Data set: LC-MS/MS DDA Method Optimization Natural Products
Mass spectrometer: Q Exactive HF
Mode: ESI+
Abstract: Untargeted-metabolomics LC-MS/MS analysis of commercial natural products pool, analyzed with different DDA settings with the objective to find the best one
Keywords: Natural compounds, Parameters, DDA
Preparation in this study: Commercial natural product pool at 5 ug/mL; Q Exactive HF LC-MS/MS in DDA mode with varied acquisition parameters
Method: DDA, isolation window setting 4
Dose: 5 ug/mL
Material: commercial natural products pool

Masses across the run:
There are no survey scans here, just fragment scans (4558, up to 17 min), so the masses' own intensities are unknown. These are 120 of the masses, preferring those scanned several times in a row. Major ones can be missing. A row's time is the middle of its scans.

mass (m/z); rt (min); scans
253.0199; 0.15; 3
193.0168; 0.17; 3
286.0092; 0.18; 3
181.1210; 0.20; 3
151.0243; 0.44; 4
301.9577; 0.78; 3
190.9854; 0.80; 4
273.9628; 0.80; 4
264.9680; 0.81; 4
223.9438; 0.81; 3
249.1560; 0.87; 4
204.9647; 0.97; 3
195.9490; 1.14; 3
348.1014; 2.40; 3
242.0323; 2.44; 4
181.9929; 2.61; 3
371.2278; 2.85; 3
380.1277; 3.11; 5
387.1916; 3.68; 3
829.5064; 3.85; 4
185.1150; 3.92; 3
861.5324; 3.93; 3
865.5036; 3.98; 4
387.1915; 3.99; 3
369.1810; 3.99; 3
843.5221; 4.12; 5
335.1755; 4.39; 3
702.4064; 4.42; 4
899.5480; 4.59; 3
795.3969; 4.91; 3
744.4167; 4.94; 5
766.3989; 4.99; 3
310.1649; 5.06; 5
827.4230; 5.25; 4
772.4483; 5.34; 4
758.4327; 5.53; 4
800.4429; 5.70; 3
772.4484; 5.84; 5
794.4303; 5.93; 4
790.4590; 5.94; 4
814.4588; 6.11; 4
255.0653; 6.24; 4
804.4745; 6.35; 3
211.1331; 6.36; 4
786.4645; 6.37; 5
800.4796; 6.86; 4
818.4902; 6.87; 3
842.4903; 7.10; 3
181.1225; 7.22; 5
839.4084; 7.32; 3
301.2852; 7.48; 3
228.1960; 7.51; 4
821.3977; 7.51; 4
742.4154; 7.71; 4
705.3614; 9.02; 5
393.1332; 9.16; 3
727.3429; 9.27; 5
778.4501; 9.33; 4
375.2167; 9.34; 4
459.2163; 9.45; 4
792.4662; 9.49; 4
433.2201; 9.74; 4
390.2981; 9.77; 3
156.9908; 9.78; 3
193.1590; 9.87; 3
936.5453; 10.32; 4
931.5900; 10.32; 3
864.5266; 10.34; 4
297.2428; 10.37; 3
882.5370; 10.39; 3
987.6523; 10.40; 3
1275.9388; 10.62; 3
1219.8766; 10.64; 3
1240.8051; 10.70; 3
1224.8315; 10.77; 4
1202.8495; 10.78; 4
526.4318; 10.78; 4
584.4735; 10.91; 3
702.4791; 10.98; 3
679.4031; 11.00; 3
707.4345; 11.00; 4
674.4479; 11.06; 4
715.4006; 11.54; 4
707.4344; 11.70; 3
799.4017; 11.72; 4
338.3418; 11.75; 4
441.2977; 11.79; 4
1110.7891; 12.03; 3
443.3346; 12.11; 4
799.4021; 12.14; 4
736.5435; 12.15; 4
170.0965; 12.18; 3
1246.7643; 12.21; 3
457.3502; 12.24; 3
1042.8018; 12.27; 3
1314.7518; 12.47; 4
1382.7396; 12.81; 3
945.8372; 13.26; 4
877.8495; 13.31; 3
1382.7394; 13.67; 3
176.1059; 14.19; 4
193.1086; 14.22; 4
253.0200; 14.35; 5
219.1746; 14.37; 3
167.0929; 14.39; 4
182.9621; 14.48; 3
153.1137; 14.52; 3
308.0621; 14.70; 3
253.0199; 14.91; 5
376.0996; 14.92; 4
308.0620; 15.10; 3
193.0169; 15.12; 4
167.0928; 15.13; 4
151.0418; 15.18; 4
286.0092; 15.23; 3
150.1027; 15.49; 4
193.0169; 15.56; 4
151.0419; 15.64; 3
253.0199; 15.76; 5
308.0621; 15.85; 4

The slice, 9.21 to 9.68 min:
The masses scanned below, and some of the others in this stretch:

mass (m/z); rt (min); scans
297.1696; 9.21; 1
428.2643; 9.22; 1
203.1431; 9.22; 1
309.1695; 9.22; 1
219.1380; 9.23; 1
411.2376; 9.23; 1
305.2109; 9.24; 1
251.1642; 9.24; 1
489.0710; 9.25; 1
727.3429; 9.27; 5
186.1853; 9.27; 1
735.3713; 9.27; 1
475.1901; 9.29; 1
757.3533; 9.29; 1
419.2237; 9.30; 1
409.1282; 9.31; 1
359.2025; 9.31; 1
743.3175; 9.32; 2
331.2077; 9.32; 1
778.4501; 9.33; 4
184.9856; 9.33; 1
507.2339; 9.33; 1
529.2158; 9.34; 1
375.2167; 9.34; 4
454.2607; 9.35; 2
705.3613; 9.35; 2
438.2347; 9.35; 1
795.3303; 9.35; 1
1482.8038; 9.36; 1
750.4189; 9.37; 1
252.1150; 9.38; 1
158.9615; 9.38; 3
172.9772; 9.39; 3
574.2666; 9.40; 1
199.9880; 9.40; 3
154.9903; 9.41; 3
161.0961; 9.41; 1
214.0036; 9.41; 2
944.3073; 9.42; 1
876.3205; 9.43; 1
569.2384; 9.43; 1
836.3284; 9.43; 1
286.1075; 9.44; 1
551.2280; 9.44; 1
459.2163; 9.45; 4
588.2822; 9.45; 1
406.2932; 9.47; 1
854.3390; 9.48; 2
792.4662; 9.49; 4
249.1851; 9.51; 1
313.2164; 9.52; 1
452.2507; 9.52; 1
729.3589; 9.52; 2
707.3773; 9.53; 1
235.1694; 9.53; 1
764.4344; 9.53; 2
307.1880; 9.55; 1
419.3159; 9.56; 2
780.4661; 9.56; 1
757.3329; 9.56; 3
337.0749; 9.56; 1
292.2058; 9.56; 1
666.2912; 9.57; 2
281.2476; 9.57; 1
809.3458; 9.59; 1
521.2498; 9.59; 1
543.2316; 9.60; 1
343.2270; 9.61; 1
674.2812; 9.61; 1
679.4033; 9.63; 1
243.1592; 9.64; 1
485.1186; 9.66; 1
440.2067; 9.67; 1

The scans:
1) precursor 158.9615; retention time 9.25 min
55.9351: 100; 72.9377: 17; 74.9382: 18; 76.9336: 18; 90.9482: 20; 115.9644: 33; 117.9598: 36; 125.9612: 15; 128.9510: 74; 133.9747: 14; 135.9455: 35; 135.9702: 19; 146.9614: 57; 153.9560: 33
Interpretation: Reads as salt cluster ion. Confidence 0.80.

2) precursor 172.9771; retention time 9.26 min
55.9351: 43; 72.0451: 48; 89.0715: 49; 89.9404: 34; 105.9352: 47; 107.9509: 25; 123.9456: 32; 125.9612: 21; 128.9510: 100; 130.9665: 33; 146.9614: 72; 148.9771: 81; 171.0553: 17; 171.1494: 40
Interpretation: Reads as inorganic or metal-containing ion. Confidence 0.80.

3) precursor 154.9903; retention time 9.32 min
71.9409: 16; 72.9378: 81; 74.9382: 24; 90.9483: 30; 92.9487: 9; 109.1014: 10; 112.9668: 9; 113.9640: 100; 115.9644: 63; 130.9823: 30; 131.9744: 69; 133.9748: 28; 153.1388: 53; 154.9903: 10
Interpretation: Reads as inorganic or metal-containing ion. Confidence 0.80.

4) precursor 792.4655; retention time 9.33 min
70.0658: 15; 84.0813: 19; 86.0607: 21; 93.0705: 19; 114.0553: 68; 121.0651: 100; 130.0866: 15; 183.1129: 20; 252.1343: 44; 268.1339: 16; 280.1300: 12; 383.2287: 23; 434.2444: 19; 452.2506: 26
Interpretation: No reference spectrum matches. No formula scored well. Small ions: 130.0866 C6H12NO2+, 121.0651 C8H9O+, 114.0553 C5H8NO2+, 93.0705 C7H9+, 84.0813 C5H10N+.

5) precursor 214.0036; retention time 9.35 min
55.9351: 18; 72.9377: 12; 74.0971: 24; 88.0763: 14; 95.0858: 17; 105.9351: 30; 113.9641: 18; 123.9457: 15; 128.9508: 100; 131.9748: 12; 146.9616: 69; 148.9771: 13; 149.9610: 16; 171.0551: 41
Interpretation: Reads as inorganic or metal-containing ion. Confidence 0.80.

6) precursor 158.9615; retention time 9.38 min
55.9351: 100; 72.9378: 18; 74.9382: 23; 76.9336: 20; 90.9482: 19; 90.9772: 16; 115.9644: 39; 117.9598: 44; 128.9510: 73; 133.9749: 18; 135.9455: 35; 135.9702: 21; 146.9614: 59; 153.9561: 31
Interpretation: Reads as salt cluster ion. Confidence 0.80.

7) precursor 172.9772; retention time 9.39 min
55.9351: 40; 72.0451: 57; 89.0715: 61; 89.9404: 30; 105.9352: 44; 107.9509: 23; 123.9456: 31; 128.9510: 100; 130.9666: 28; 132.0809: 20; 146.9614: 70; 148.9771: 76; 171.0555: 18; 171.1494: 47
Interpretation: Reads as inorganic or metal-containing ion. Confidence 0.80.

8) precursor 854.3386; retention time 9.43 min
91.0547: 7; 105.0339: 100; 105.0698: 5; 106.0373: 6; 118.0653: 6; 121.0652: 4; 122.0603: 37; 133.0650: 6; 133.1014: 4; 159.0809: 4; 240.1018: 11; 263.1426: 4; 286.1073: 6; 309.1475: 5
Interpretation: [M+H]+ of C47H51NO14; best candidate, uncertain: Paclitaxel, CC(=O)OC1C(=O)C2(C)C(O)CC3OCC3(OC(C)=O)C2C(OC(=O)c2ccccc2)C2(O)CC(OC(=O)C(O)C(NC(=O)c3ccccc3)c3ccccc3)C(C)=C1C2(C)C. Confidence 0.53. Likely class: Prenol lipids.
Chance of each structure for C47H51NO14 [M+H]+: Paclitaxel, CC(=O)OC1C(=O)C2(C)C(O)CC3OCC3(OC(C)=O)C2C(OC(=O)c2ccccc2)C2(O)CC(OC(=O)C(O)C(NC(=O)c3ccccc3)c3ccccc3)C(C)=C1C2(C)C (0.53) | CC(=O)OC1C(=O)C2(C)C(O)CC3OCC3(OC(=O)c3ccccc3)C2C(OC(C)=O)C2(O)CC(OC(=O)C(O)C(NC(=O)c3ccccc3)c3ccccc3)C(C)=C1C2(C)C (0.05) | not listed (0.42)
Assigned peaks: 91.0547 = C7H7+ | 105.0339 = C7H5O+ | 105.0698 = C8H9+ | 118.0653 = C8H8N+ | 121.0652 = C8H9O+ | 122.0603 = C7H8NO+ | 133.0650 = C9H9O+ | 133.1014 = C10H13+ | 159.0809 = C11H11O+ | 240.1018 = C15H14NO2+ | 286.1073 = C16H16NO4+

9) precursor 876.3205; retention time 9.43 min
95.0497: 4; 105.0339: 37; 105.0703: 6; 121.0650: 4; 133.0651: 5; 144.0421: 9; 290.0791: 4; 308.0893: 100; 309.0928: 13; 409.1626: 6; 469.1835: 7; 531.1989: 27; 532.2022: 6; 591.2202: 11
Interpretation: Elutes with scan 8, and the two masses fit one molecule, C47H51NO14, as [M+H]+ there and [M+Na]+ here. [M+Na]+ of C47H51NO14; best candidate, uncertain: Paclitaxel, CC(=O)OC1C(=O)C2(C)C(O)CC3OCC3(OC(C)=O)C2C(OC(=O)c2ccccc2)C2(O)CC(OC(=O)C(O)C(NC(=O)c3ccccc3)c3ccccc3)C(C)=C1C2(C)C. Confidence 0.56. Likely class: Prenol lipids.
Chance of each structure for C47H51NO14 [M+Na]+: Paclitaxel, CC(=O)OC1C(=O)C2(C)C(O)CC3OCC3(OC(C)=O)C2C(OC(=O)c2ccccc2)C2(O)CC(OC(=O)C(O)C(NC(=O)c3ccccc3)c3ccccc3)C(C)=C1C2(C)C (0.56) | CC(=O)OC1C(=O)C2(C)C(O)CC3OCC3(OC(=O)c3ccccc3)C2C(OC(C)=O)C2(O)CC(OC(=O)C(O)C(NC(=O)c3ccccc3)c3ccccc3)C(C)=C1C2(C)C (0.05) | CC(=O)OC1C(=O)C2(C)C(O)CC(OC(C)=O)C3(CO3)C2C(OC(=O)c2ccccc2)C2(O)CC(OC(=O)C(O)C(NC(=O)c3ccccc3)c3ccccc3)C(C)=C1C2(C)C (0.04) | not listed (0.35)
Assigned peaks: 105.0339 = C7H5O+ | 105.0703 = C8H9+ | 133.0651 = C9H9O+ | 144.0421 = C7H7NNaO+ | 308.0893 = C16H15NNaO4+ | 409.1626 = C22H26NaO6+ | 469.1835 = C24H30NaO8+ | 531.1989 = C29H32NaO8+ | 591.2202 = C31H36NaO10+

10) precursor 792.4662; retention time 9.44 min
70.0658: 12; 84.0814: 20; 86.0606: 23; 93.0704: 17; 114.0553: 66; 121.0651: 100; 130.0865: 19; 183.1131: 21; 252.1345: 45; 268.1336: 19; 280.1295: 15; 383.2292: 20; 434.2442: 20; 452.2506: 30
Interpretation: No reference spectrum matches. No formula scored well. Small ions: 130.0865 C6H12NO2+, 121.0651 C8H9O+, 114.0553 C5H8NO2+, 93.0704 C7H9+, 86.0606 C4H8NO+.

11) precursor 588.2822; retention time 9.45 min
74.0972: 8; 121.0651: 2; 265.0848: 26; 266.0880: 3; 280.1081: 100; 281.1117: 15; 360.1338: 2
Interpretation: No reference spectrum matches. No formula scored well.

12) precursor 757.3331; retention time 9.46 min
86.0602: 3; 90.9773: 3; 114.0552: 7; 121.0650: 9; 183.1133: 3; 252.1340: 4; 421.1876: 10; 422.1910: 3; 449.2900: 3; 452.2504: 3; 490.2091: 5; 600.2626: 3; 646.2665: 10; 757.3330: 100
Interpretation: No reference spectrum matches. No formula scored well. Small ions: 121.0650 C8H9O+, 114.0552 C5H8NO2+, 86.0602 C4H8NO+.

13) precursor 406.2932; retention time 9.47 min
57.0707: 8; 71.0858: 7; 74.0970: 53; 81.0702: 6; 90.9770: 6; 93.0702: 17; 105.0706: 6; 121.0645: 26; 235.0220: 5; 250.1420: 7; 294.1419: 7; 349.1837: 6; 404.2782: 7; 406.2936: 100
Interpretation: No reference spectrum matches. No formula scored well. Small ions: 121.0645 C8H9O+, 93.0702 C7H9+, 81.0702 C6H9+, 71.0858 C5H11+.

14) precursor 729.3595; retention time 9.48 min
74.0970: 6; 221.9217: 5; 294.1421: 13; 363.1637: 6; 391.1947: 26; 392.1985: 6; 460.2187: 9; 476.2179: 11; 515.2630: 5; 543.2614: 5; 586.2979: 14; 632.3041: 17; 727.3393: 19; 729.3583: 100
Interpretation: Best ion formula, uncertain: C37H50N6NaO8+. Confidence 0.51.
Assigned peaks: 74.0970 = C4H12N+ | 476.2179 = C27H30N3O5+ | 586.2979 = C28H43N4NaO8+• | 729.3583 = C37H50N6NaO8+ (precursor)

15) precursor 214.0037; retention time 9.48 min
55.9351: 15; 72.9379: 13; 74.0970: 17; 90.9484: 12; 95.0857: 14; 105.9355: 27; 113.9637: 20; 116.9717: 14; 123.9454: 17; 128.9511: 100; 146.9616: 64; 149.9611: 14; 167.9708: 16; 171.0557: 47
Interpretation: Reads as inorganic or metal-containing ion. Confidence 0.80.

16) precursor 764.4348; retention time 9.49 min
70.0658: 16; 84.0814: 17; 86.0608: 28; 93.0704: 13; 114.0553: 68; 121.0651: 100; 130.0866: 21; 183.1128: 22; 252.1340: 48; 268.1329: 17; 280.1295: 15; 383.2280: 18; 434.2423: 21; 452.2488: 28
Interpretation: Best ion formula, uncertain: C40H58N7O8+. Confidence 0.56.
Assigned peaks: 70.0658 = C4H8N+ | 84.0814 = C5H10N+ | 86.0608 = C4H8NO+ | 93.0704 = C7H9+ | 114.0553 = C5H8NO2+ | 121.0651 = C8H9O+ | 130.0866 = C6H12NO2+ | 183.1128 = C9H15N2O2+ | 252.1340 = C12H18N3O3+ | 268.1329 = C17H18NO2+ | 280.1295 = C13H18N3O4+ | 383.2280 = C16H29N7O4+•

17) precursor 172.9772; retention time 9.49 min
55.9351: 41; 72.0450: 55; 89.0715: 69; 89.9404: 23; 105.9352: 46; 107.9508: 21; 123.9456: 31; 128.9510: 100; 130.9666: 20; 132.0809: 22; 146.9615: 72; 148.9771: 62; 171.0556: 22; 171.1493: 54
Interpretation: Reads as inorganic or metal-containing ion. Confidence 0.80.

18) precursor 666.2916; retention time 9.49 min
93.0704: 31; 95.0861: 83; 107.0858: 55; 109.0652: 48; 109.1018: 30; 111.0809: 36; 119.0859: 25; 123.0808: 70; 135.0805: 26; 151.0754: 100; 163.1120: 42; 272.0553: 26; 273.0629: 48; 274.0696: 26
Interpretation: Ion C36H44NO11+, likely [M+H]+ of C36H43NO11; structure open. Confidence 0.83.
Assigned peaks: 93.0704 = C7H9+ | 95.0861 = C7H11+ | 107.0858 = C8H11+ | 109.0652 = C7H9O+ | 109.1018 = C8H13+ | 111.0809 = C7H11O+ | 119.0859 = C9H11+ | 123.0808 = C8H11O+ | 135.0805 = C9H11O+ | 151.0754 = C9H11O2+ | 163.1120 = C11H15O+ | 272.0553 = C14H10NO5+ | 273.0629 = C14H11NO5+• | 274.0696 = C11H14O8+•

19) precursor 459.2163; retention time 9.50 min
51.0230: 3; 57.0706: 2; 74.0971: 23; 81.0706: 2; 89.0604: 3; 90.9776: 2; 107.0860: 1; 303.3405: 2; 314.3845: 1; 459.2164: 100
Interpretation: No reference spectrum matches. No formula scored well. Small ions: 107.0860 C8H11+, 51.0230 C4H3+.

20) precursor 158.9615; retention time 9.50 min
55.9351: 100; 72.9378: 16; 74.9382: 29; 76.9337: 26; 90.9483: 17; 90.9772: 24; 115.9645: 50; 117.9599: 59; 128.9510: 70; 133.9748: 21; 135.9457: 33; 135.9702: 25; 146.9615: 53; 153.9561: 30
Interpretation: Reads as salt cluster ion. This scan alone may not settle the call. Confidence 0.78.

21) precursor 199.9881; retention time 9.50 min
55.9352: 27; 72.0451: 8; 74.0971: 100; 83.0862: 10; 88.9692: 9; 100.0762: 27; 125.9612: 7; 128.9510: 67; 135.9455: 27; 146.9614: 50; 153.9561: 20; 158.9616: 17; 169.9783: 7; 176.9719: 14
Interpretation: Reads as inorganic or metal-containing ion. Confidence 0.80.

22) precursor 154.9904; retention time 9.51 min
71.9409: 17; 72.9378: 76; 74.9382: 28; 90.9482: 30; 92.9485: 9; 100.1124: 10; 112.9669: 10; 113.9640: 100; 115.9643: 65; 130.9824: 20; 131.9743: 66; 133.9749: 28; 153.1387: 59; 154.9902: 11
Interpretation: Reads as inorganic or metal-containing ion. Confidence 0.80.

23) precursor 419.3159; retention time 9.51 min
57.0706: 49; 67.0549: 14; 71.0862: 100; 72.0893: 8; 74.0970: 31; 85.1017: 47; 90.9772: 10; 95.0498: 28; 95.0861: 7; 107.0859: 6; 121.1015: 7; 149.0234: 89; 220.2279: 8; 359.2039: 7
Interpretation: Ion C26H43O4+, likely [M+H]+ of C26H42O4; structure open. Confidence 0.94.
Assigned peaks: 57.0706 = C4H9+ | 67.0549 = C5H7+ | 71.0862 = C5H11+ | 85.1017 = C6H13+ | 95.0498 = C6H7O+ | 95.0861 = C7H11+ | 107.0859 = C8H11+ | 121.1015 = C9H13+ | 149.0234 = C8H5O3+

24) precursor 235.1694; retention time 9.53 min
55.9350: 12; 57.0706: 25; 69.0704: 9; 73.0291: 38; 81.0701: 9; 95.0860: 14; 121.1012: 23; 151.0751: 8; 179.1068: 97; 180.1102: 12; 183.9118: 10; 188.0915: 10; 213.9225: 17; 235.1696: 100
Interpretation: Ion C15H23O2+, likely [M+H]+ of C15H22O2; structure open. Confidence 0.85.
Chance of each structure for C15H22O2 [M+H]+: 3,5-Ditert-butyl-4-hydroxybenzaldehyde, CC(C)(C)c1cc(C=O)cc(C(C)(C)C)c1O (0.46) | not listed (0.54)
Assigned peaks: 57.0706 = C4H9+ | 69.0704 = C5H9+ | 73.0291 = C3H5O2+ | 81.0701 = C6H9+ | 95.0860 = C7H11+ | 121.1012 = C9H13+ | 151.0751 = C9H11O2+ loss of C6H12 | 179.1068 = C11H15O2+ loss of C4H8 | 235.1696 = C15H23O2+ (precursor)

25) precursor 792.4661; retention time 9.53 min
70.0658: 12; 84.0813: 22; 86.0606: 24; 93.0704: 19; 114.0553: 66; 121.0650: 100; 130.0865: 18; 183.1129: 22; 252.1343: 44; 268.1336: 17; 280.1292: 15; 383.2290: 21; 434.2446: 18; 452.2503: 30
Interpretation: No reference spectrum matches. No formula scored well. Small ions: 130.0865 C6H12NO2+, 121.0650 C8H9O+, 114.0553 C5H8NO2+, 93.0704 C7H9+, 86.0606 C4H8NO+, 84.0813 C5H10N+.

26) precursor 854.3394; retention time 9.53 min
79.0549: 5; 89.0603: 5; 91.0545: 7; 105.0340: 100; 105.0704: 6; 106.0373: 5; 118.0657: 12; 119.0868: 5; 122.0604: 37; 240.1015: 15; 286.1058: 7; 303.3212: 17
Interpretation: [M+H]+ of C47H51NO14: Paclitaxel, CC(=O)OC1C(=O)C2(C)C(O)CC3OCC3(OC(C)=O)C2C(OC(=O)c2ccccc2)C2(O)CC(OC(=O)C(O)C(NC(=O)c3ccccc3)c3ccccc3)C(C)=C1C2(C)C, or an isomer much like it. Confidence 0.99.
Chance of each structure for C47H51NO14 [M+H]+: Paclitaxel, CC(=O)OC1C(=O)C2(C)C(O)CC3OCC3(OC(C)=O)C2C(OC(=O)c2ccccc2)C2(O)CC(OC(=O)C(O)C(NC(=O)c3ccccc3)c3ccccc3)C(C)=C1C2(C)C (0.17) | CC(=O)OC1C(=O)C2(C)C(O)CC3OCC3(OC(=O)c3ccccc3)C2C(OC(C)=O)C2(O)CC(OC(=O)C(O)C(NC(=O)c3ccccc3)c3ccccc3)C(C)=C1C2(C)C (0.05) | CC(=O)OC1C(=O)C2(C)C(O)CC(OC(C)=O)C3(CO3)C2C(OC(=O)c2ccccc2)C2(O)CC(OC(=O)C(O)C(NC(=O)c3ccccc3)c3ccccc3)C(C)=C1C2(C)C (0.05) | COC(=O)C12COC1CC(O)C1(C)C(=O)C(OC(C)=O)C3=C(C)C(OC(=O)C(O)C(NC(=O)c4ccccc4)c4ccccc4)CC(O)(C(OC(=O)c4ccccc4)C12)C3(C)C (0.04) | C=C(C)C12CC(OC(=O)C(O)C(NC(=O)c3ccccc3)c3ccccc3)C(C)=C1C(OC(C)=O)C(=O)C1(C)C(O)CC(O)C(O)(COC(C)=O)C1C2OC(=O)c1ccccc1 (0.04) | not listed (0.65)
Assigned peaks: 79.0549 = C6H7+ | 91.0545 = C7H7+ | 105.0340 = C7H5O+ | 105.0704 = C8H9+ | 118.0657 = C8H8N+ | 122.0604 = C7H8NO+ | 240.1015 = C15H14NO2+

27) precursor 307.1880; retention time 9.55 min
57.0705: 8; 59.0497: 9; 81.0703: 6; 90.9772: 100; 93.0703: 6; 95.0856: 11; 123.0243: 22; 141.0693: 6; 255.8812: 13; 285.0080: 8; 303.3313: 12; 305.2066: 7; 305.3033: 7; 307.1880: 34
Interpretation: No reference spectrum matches. No formula scored well. Small ions: 95.0856 C7H11+, 93.0703 C7H9+, 81.0703 C6H9+, 59.0497 C3H7O+.

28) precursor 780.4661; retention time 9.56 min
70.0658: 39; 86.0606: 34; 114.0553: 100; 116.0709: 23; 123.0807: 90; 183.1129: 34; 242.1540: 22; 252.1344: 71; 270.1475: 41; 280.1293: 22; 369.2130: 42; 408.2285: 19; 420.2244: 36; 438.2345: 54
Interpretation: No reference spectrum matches. No formula scored well. Small ions: 123.0807 C8H11O+, 116.0709 C5H10NO2+, 114.0553 C5H8NO2+, 86.0606 C4H8NO+.

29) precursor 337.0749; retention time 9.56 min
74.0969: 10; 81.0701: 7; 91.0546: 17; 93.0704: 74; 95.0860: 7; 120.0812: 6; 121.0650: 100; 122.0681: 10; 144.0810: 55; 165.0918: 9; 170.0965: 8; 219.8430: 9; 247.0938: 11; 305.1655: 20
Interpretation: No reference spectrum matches. Formula candidates: C11H14N4NaO7+ 0.16. Small ions: 144.0810 C10H10N+, 121.0650 C8H9O+, 120.0812 C8H10N+, 95.0860 C7H11+, 93.0704 C7H9+, 91.0546 C7H7+, 81.0701 C6H9+, 74.0969 C4H12N+.

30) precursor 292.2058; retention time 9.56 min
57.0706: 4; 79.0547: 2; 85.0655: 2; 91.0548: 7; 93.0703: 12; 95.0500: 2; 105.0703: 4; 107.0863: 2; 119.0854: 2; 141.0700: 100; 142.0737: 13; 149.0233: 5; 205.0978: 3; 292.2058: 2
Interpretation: Ion formula C21H26N+; adduct and structure open. Confidence 0.99. Likely class: Naphthalenes.
Assigned peaks: 91.0548 = C7H7+ | 93.0703 = C7H9+ | 141.0700 = C11H9+ | 292.2058 = C21H26N+ (precursor)

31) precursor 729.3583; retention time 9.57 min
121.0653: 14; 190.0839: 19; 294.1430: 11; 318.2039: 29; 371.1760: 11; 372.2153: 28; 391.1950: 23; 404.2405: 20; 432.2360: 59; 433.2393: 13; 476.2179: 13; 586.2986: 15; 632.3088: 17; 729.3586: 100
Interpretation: Ion C37H50N6NaO8+, likely [M+Na]+ of C37H50N6O8; structure open. This scan alone may not settle the call. Confidence 0.72.
Chance of each structure for C37H50N6O8 [M+Na]+: CCCC=CC=CC(=O)NC(Cc1ccccc1)C(=O)NC1COC(=O)C2CCCN2C(=O)C(C)NC(=O)C(C)N(C)C(=O)C2CCCN2C1=O (in silico) (0.10) | not listed (0.90)
Assigned peaks: 121.0653 = C8H9O+ | 190.0839 = C9H13NNaO2+ | 294.1430 = C12H21N3NaO4+ | 318.2039 = C17H29NNaO3+ | 371.1760 = C24H23N2O2+ | 476.2179 = C27H30N3O5+ | 586.2986 = C28H43N4NaO8+• | 632.3088 = C34H42N5O7+ loss of C3H8NNaO | 729.3586 = C37H50N6NaO8+ (precursor)

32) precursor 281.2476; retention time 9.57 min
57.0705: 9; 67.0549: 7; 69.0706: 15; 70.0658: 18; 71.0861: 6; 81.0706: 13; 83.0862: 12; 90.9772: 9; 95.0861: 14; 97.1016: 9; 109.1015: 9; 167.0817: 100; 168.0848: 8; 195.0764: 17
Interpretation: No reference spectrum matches. No formula scored well. Small ions: 109.1015 C8H13+, 97.1016 C7H13+, 95.0861 C7H11+.

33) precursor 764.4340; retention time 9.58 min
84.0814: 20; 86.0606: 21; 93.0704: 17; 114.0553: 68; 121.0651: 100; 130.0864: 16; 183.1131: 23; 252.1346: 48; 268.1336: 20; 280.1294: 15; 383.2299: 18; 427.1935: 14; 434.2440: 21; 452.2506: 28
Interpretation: Best ion formula, uncertain: C40H58N7O8+. Confidence 0.56.
Assigned peaks: 84.0814 = C5H10N+ | 86.0606 = C4H8NO+ | 93.0704 = C7H9+ | 114.0553 = C5H8NO2+ | 121.0651 = C8H9O+ | 130.0864 = C6H12NO2+ | 183.1131 = C9H15N2O2+ | 252.1346 = C12H18N3O3+ | 268.1336 = C17H18NO2+ | 280.1294 = C13H18N3O4+ | 383.2299 = C18H31N4O5+ | 427.1935 = C17H27N6O7+ | 434.2440 = C26H32N3O3+ | 452.2506 = C21H34N5O6+

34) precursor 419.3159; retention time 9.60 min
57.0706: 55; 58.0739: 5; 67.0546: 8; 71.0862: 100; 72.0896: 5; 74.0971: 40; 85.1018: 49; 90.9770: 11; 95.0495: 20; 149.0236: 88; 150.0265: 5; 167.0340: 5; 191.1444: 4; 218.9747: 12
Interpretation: Ion C26H43O4+, likely [M+H]+ of C26H42O4; structure open. Confidence 0.94.
Assigned peaks: 57.0706 = C4H9+ | 67.0546 = C5H7+ | 71.0862 = C5H11+ | 85.1018 = C6H13+ | 95.0495 = C6H7O+ | 149.0236 = C8H5O3+ | 167.0340 = C8H7O4+

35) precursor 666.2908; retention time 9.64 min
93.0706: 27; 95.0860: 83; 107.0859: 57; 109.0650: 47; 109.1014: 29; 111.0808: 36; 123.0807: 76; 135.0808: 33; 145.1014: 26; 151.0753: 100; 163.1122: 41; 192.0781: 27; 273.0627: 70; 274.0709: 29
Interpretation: Best ion formula, uncertain: C36H44NO11+. Confidence 0.83.
Assigned peaks: 93.0706 = C7H9+ | 95.0860 = C7H11+ | 107.0859 = C8H11+ | 109.0650 = C7H9O+ | 109.1014 = C8H13+ | 111.0808 = C7H11O+ | 123.0807 = C8H11O+ | 135.0808 = C9H11O+ | 145.1014 = C11H13+ | 151.0753 = C9H11O2+ | 163.1122 = C11H15O+ | 192.0781 = C11H12O3+• | 273.0627 = C14H11NO5+• | 274.0709 = C14H12NO5+

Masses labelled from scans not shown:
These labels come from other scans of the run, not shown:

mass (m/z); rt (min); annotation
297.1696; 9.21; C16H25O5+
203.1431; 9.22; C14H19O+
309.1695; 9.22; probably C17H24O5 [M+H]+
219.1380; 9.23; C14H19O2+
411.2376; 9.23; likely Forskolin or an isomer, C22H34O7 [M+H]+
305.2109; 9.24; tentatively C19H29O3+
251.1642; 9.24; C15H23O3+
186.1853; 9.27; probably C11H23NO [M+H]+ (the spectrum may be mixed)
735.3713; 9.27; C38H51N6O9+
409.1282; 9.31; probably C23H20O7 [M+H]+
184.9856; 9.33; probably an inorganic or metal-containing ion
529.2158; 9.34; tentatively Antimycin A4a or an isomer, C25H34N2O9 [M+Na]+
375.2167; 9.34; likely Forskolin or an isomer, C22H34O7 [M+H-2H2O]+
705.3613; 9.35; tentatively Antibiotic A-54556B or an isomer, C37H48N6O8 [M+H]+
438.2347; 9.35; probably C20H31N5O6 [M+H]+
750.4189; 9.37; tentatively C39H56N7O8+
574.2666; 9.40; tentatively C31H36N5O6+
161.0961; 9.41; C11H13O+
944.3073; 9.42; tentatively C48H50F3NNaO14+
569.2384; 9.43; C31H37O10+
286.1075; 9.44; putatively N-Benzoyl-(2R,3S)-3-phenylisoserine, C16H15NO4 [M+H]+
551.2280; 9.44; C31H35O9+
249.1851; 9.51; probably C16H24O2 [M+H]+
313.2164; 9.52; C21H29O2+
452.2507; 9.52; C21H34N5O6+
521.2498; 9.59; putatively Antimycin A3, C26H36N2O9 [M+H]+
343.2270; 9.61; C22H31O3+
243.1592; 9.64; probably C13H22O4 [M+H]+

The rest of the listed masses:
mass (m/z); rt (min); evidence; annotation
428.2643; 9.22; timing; probably [M+NH4]+ of the molecule that gives 411.2376 (likely Forskolin or an isomer)
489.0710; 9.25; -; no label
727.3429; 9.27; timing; probably [M+Na]+ of the molecule that gives 705.3613 (tentatively Antibiotic A-54556B or an isomer)
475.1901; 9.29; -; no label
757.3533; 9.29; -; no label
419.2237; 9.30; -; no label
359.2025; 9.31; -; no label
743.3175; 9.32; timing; probably [M+K]+ of the molecule that gives 705.3613 (tentatively Antibiotic A-54556B or an isomer)
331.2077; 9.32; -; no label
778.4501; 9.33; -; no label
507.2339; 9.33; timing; probably [M+H]+ of the molecule that gives 529.2158 (tentatively Antimycin A4a or an isomer)
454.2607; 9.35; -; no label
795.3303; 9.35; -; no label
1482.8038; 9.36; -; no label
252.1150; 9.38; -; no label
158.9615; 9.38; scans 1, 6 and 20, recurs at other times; probably a salt cluster ion (perhaps background, or a peak's tail)
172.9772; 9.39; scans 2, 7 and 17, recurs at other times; probably an inorganic or metal-containing ion (perhaps background, or a peak's tail)
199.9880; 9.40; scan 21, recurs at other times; probably an inorganic or metal-containing ion (perhaps background, or a peak's tail)
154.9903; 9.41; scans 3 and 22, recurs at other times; probably an inorganic or metal-containing ion (perhaps background, or a peak's tail)
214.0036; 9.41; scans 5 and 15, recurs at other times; probably an inorganic or metal-containing ion (perhaps background, or a peak's tail)
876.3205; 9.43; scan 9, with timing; probably [M+Na]+ of the molecule that gives 854.3390 (Paclitaxel or an isomer)
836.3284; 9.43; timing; probably [M+H-H2O]+ of the molecule that gives 854.3390 (Paclitaxel or an isomer)
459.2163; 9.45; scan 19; no label
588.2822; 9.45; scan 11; no label
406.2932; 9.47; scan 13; no label
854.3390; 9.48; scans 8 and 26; Paclitaxel or an isomer, C47H51NO14 [M+H]+
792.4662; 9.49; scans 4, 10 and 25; no label
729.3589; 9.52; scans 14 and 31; probably C37H50N6O8 [M+Na]+
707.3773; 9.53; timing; probably [M+H]+ of the molecule that gives 729.3589 (C37H50N6O8)
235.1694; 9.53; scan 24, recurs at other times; probably C15H22O2 [M+H]+ (perhaps background, or a peak's tail)
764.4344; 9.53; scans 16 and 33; tentatively C40H58N7O8+
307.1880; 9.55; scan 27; no label
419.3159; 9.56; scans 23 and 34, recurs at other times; probably C26H42O4 [M+H]+ (perhaps background, or a peak's tail)
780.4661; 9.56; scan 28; no label
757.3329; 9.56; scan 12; no label
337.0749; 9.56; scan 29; no label
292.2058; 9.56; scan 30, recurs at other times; C21H26N+ (perhaps background, or a peak's tail)
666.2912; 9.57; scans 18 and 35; probably C36H43NO11 [M+H]+
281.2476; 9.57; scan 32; no label
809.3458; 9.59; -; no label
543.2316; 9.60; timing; probably [M+Na]+ of the molecule that gives 521.2498 (putatively Antimycin A3)
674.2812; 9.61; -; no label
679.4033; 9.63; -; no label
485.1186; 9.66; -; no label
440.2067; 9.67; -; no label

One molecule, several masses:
- At 9.23 min, 2 masses probably come from one molecule, likely Forskolin or an isomer (C22H34O7): 411.2376 [M+H]+ and 428.2643 [M+NH4]+.
- At 9.34 min, 2 masses probably come from one molecule, tentatively Antimycin A4a or an isomer (C25H34N2O9): 529.2158 [M+Na]+ and 507.2339 [M+H]+.
- At 9.35 min, 3 masses probably come from one molecule, tentatively Antibiotic A-54556B or an isomer (C37H48N6O8): 705.3613 [M+H]+, 727.3429 [M+Na]+ and 743.3175 [M+K]+.
- At 9.48 min, 3 masses probably come from one molecule, Paclitaxel or an isomer (C47H51NO14): 854.3390 [M+H]+, 876.3205 [M+Na]+ and 836.3284 [M+H-H2O]+.
- At 9.52 min, 2 masses probably come from one molecule, C37H50N6O8: 729.3589 [M+Na]+ and 707.3773 [M+H]+.
- At 9.59 min, 2 masses probably come from one molecule, putatively Antimycin A3 (C26H36N2O9): 521.2498 [M+H]+ and 543.2316 [M+Na]+.